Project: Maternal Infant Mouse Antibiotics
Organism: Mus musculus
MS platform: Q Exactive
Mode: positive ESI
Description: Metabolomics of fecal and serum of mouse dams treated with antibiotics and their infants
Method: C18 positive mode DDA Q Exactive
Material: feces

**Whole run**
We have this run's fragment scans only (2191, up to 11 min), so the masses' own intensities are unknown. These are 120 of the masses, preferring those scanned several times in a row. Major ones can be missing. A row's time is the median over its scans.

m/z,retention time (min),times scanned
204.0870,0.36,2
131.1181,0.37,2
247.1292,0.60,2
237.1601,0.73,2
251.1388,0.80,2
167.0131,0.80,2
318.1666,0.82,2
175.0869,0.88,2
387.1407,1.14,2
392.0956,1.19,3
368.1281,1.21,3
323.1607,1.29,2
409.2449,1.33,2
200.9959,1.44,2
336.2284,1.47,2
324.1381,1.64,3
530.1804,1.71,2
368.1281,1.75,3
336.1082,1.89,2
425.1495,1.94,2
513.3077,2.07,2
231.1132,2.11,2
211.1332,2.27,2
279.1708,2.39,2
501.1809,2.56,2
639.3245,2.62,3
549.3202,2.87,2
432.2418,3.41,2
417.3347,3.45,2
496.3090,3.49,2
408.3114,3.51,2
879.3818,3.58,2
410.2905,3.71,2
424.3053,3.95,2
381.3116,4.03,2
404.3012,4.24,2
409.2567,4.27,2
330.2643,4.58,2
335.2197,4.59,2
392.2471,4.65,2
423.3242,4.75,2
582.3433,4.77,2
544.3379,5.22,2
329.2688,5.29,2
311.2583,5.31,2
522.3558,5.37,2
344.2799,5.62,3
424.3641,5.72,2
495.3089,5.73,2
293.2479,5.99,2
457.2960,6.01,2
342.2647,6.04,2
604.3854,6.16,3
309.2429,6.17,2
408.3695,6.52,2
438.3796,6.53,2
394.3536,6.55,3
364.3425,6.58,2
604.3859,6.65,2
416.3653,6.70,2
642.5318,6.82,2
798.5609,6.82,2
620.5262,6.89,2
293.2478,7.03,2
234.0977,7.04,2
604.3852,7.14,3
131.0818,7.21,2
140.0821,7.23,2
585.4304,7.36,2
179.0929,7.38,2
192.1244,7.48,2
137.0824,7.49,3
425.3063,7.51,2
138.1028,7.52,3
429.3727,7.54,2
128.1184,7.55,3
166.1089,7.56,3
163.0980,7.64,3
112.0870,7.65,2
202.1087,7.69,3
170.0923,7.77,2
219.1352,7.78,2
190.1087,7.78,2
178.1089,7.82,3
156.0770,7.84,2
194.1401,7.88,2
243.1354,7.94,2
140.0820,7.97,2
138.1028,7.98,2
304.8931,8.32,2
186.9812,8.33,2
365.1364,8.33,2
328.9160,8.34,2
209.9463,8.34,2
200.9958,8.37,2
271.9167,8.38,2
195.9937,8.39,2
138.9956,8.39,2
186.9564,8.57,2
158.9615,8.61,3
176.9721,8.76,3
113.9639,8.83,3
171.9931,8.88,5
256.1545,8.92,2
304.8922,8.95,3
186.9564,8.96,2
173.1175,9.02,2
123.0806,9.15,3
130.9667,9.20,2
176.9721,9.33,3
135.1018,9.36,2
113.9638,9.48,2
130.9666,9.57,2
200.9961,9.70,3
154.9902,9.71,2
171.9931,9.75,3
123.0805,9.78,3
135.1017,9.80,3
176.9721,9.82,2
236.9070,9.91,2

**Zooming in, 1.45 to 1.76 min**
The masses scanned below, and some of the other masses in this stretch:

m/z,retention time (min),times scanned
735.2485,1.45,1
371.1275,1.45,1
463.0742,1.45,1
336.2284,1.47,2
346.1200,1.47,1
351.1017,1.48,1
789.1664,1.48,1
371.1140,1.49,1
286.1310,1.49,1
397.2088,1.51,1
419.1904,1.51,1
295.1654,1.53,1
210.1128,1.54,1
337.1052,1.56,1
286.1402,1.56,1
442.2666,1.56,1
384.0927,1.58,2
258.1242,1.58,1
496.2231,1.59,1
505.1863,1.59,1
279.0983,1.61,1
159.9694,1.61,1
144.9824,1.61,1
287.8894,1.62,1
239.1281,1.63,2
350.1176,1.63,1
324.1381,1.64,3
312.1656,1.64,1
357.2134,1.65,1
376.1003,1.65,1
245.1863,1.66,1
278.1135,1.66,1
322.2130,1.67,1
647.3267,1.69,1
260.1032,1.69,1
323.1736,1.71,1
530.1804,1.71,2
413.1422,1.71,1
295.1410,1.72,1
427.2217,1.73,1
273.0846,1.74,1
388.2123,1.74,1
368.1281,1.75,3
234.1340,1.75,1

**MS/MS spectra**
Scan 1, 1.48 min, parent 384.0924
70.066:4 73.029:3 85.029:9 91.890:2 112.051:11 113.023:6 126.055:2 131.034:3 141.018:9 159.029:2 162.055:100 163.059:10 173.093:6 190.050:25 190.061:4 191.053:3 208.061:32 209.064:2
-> Likely formula C16H17NO10 ([M+H]+, ion C16H18NO10+). Confidence 0.97. Likely class: Organooxygen compounds.

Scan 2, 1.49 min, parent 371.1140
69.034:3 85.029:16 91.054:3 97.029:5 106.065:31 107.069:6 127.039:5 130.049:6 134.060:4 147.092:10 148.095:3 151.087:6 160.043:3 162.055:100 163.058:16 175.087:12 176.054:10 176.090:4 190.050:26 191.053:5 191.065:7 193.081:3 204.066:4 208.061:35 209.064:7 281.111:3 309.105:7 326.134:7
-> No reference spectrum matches. Formula candidates: C13H19N6O5S+, score 0.25. Small ions: 151.087 C8H11N2O+, 147.092 C9H11N2+, 106.065 C7H8N+, 97.029 C5H5O2+, 85.029 C4H5O2+.

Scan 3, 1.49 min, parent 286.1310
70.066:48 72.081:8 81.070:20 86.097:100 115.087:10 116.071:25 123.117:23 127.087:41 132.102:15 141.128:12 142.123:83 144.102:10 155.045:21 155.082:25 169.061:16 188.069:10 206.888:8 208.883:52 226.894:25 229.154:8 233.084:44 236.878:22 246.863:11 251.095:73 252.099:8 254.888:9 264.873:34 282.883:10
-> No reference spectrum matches. No confident formula. Losses from the precursor: H2O + NH3 to 251.095. Small ions: 155.082 C7H11N2O2+, 142.123 C8H16NO+, 127.087 C6H11N2O+, 86.097 C5H12N+, 70.066 C4H8N+.

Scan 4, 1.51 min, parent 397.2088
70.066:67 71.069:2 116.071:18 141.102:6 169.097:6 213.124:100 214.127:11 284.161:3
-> Likely formula C18H28N4O6 ([M+H]+, ion C18H29N4O6+). Confidence 1.00. Likely class: Polypeptides.
Possible structures for C18H28N4O6 [M+H]+ (probability): CC(=O)NC(C)C(=O)NC(C)C(=O)N1CCCC1C(=O)N1CCCC1C(=O)O (in silico), p=0.13; something else, p=0.87

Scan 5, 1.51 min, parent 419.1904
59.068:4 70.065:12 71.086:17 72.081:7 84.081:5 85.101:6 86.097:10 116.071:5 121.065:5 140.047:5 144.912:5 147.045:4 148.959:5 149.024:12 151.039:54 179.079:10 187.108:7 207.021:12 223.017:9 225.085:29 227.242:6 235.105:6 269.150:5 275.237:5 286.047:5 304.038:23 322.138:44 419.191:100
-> Comes out with scan 4, and the two masses fit one molecule, C18H28N4O6, as [M+H]+ there and [M+Na]+ here. That would make the ion C18H28N4NaO6+.

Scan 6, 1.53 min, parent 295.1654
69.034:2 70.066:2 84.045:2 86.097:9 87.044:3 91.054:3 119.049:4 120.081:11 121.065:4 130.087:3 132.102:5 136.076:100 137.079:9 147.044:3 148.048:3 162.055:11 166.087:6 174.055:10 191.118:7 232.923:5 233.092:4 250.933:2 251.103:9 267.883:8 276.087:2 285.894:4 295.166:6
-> C15H22N2O4, [M+H]+: H-Tyr-Leu-OH or an isomer (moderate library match). c1(O)ccc(CC(N)C(=O)NC(CC(C)C)C(=O)O)cc1. Belongs to Carboxylic acids and derivatives.

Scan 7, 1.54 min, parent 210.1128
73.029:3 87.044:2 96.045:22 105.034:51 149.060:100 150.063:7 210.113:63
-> Composition C11H16NO3+; not identified further. Confidence 0.96.
Possible structures for C11H15NO3 [M+H]+ (probability): N,N-bis(2-hydroxyethyl)benzamide, O=C(c1ccccc1)N(CCO)CCO, p=0.22; something else, p=0.78

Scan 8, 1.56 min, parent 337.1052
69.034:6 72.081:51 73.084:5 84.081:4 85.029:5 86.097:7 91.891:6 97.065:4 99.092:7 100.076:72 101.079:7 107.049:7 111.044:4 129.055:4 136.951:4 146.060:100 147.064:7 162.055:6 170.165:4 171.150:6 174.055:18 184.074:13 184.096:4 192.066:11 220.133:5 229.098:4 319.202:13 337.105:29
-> Tentative composition C15H22KO6+. This ion alone may not settle the call. Some main peaks are unassigned, so the spectrum may be mixed.

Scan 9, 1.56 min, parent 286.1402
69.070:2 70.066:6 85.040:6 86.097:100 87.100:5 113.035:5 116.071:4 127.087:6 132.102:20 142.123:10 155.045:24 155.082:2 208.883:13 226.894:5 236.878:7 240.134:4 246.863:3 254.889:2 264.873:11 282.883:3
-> Likely formula C12H19N3O5 ([M+H]+, ion C12H20N3O5+). Confidence 0.89. Likely class: Carboxylic acids and derivatives.
Possible structures for C12H19N3O5 [M+H]+ (probability): CC(C)CC(NC(=O)CCC1NC(=O)NC1=O)C(=O)O, p=0.25; something else, p=0.75

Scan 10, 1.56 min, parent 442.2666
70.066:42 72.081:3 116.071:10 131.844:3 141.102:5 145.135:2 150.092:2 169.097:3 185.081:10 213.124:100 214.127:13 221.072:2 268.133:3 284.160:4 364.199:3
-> Tentative composition C20H36N5O6+. Confidence 0.72.

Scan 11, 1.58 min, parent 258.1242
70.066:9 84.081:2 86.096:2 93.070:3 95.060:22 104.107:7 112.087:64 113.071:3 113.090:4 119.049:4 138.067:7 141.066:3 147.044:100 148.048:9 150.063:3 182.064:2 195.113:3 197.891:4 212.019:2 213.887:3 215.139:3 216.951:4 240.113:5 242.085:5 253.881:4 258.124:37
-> Likely formula C14H15N3O2 ([M+H]+, ion C14H16N3O2+). Confidence 0.96. Likely class: Cinnamic acids and derivatives.

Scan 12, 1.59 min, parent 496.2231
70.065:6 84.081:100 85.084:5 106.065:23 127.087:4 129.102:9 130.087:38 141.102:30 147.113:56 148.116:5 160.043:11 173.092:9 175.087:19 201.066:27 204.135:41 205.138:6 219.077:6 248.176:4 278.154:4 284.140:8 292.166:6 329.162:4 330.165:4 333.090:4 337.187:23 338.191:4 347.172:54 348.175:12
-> Likely formula C22H33N5O6S ([M+H]+, ion C22H34N5O6S+). Confidence 0.99.
Possible structures for C22H33N5O6S [M+H]+ (probability): CC1(C)SC(C(NC(=O)C(N)c2ccccc2)C(=O)NCCCCC(N)C(=O)O)NC1C(=O)O (in silico), p=0.22; something else, p=0.78

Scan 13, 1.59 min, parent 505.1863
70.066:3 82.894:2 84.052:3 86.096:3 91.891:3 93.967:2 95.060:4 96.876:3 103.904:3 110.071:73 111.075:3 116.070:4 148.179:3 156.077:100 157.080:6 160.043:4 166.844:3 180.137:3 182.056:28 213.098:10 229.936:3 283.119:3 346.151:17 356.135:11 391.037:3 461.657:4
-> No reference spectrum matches. No confident formula. Small ions: 156.077 C6H10N3O2+, 110.071 C5H8N3+.

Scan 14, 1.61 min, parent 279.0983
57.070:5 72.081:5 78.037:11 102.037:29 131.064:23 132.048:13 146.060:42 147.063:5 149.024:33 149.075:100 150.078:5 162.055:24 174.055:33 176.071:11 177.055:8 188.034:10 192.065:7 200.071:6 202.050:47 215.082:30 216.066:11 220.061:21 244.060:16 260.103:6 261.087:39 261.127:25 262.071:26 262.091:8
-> Likely formula C13H14N2O5 ([M+H]+, ion C13H15N2O5+). Confidence 0.85. Likely class: Carboxylic acids and derivatives. This scan alone may not settle the call.

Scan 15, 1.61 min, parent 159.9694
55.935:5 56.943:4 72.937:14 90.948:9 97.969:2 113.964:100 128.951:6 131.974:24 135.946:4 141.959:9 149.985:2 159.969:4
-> Reads as inorganic or metal-containing ion. Confidence 0.80.

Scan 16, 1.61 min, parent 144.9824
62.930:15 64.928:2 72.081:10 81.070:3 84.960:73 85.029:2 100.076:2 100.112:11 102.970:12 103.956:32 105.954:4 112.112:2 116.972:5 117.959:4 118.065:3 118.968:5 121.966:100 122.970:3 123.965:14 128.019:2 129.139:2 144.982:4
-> Reads as inorganic or metal-containing ion. Confidence 0.80.

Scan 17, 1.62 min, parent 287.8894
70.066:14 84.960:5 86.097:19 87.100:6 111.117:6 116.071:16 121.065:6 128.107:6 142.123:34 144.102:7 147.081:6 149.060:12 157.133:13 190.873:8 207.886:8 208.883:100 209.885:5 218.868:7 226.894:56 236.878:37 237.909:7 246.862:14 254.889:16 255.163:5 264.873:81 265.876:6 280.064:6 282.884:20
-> Reads as inorganic or metal-containing ion. Confidence 0.80.

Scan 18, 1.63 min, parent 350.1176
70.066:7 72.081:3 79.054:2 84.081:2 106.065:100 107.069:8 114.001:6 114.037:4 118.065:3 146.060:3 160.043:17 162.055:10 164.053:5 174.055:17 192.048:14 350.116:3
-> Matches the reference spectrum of Ampicillin. Formula C16H19N3O4S, ion [M+H]+, structure CC1(C)SC2C(NC(=O)C(N)c3ccccc3)C(=O)N2C1C(=O)O. Class: Organoheterocyclic compounds > Lactams.

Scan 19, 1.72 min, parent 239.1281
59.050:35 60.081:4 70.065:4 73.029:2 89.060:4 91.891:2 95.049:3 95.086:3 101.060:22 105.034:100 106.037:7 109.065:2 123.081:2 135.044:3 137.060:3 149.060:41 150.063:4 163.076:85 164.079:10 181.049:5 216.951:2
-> Likely formula C13H18O4 ([M+H]+, ion C13H19O4+). Confidence 0.71.

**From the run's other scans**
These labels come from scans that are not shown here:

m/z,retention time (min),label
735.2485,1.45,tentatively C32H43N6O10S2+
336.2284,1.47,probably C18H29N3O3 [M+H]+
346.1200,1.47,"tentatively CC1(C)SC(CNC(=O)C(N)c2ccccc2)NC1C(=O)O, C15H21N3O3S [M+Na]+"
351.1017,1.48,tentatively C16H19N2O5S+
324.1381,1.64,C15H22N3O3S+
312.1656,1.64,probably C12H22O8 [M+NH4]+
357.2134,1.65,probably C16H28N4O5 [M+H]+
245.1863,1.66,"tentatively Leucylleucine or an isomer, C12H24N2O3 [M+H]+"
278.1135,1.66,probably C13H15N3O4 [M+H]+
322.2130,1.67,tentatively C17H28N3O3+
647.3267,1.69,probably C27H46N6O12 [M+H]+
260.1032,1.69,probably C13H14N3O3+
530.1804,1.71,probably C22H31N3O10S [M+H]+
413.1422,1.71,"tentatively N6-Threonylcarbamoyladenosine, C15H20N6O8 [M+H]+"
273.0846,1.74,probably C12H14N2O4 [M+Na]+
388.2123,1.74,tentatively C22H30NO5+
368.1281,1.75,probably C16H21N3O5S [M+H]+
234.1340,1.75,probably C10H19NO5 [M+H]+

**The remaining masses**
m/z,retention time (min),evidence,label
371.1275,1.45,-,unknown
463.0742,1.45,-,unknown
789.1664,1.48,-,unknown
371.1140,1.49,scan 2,unknown
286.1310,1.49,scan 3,unknown
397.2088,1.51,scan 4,probably C18H28N4O6 [M+H]+
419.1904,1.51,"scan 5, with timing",probably [M+Na]+ of the molecule that gives 397.2088 (C18H28N4O6)
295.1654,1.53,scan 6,"tentatively H-Tyr-Leu-OH or an isomer, C15H22N2O4 [M+H]+"
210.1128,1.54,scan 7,C11H16NO3+
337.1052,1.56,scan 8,tentatively C15H22KO6+ (the spectrum may be mixed)
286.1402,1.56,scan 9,probably C12H19N3O5 [M+H]+
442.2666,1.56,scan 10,tentatively C20H36N5O6+
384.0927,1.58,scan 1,probably C16H17NO10 [M+H]+
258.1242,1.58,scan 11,probably C14H15N3O2 [M+H]+
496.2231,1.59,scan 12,probably C22H33N5O6S [M+H]+
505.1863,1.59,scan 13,unknown
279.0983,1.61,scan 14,probably C13H14N2O5 [M+H]+
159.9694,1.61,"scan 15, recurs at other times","probably an inorganic or metal-containing ion (perhaps background, or a peak's tail)"
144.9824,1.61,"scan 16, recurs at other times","probably an inorganic or metal-containing ion (perhaps background, or a peak's tail)"
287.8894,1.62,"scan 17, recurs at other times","probably an inorganic or metal-containing ion (perhaps background, or a peak's tail)"
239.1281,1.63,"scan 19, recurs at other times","probably C13H18O4 [M+H]+ (perhaps background, or a peak's tail)"
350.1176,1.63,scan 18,"putatively Ampicillin, C16H19N3O4S [M+H]+"
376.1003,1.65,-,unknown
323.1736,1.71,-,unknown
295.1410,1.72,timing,probably [M+NH4]+ of the molecule that gives 278.1135 (C13H15N3O4)
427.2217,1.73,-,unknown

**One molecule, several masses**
- At 1.51 min, 2 masses probably come from one molecule, C18H28N4O6: 397.2088 [M+H]+ and 419.1904 [M+Na]+.
- At 1.66 min, 2 masses probably come from one molecule, C13H15N3O4: 278.1135 [M+H]+ and 295.1410 [M+NH4]+.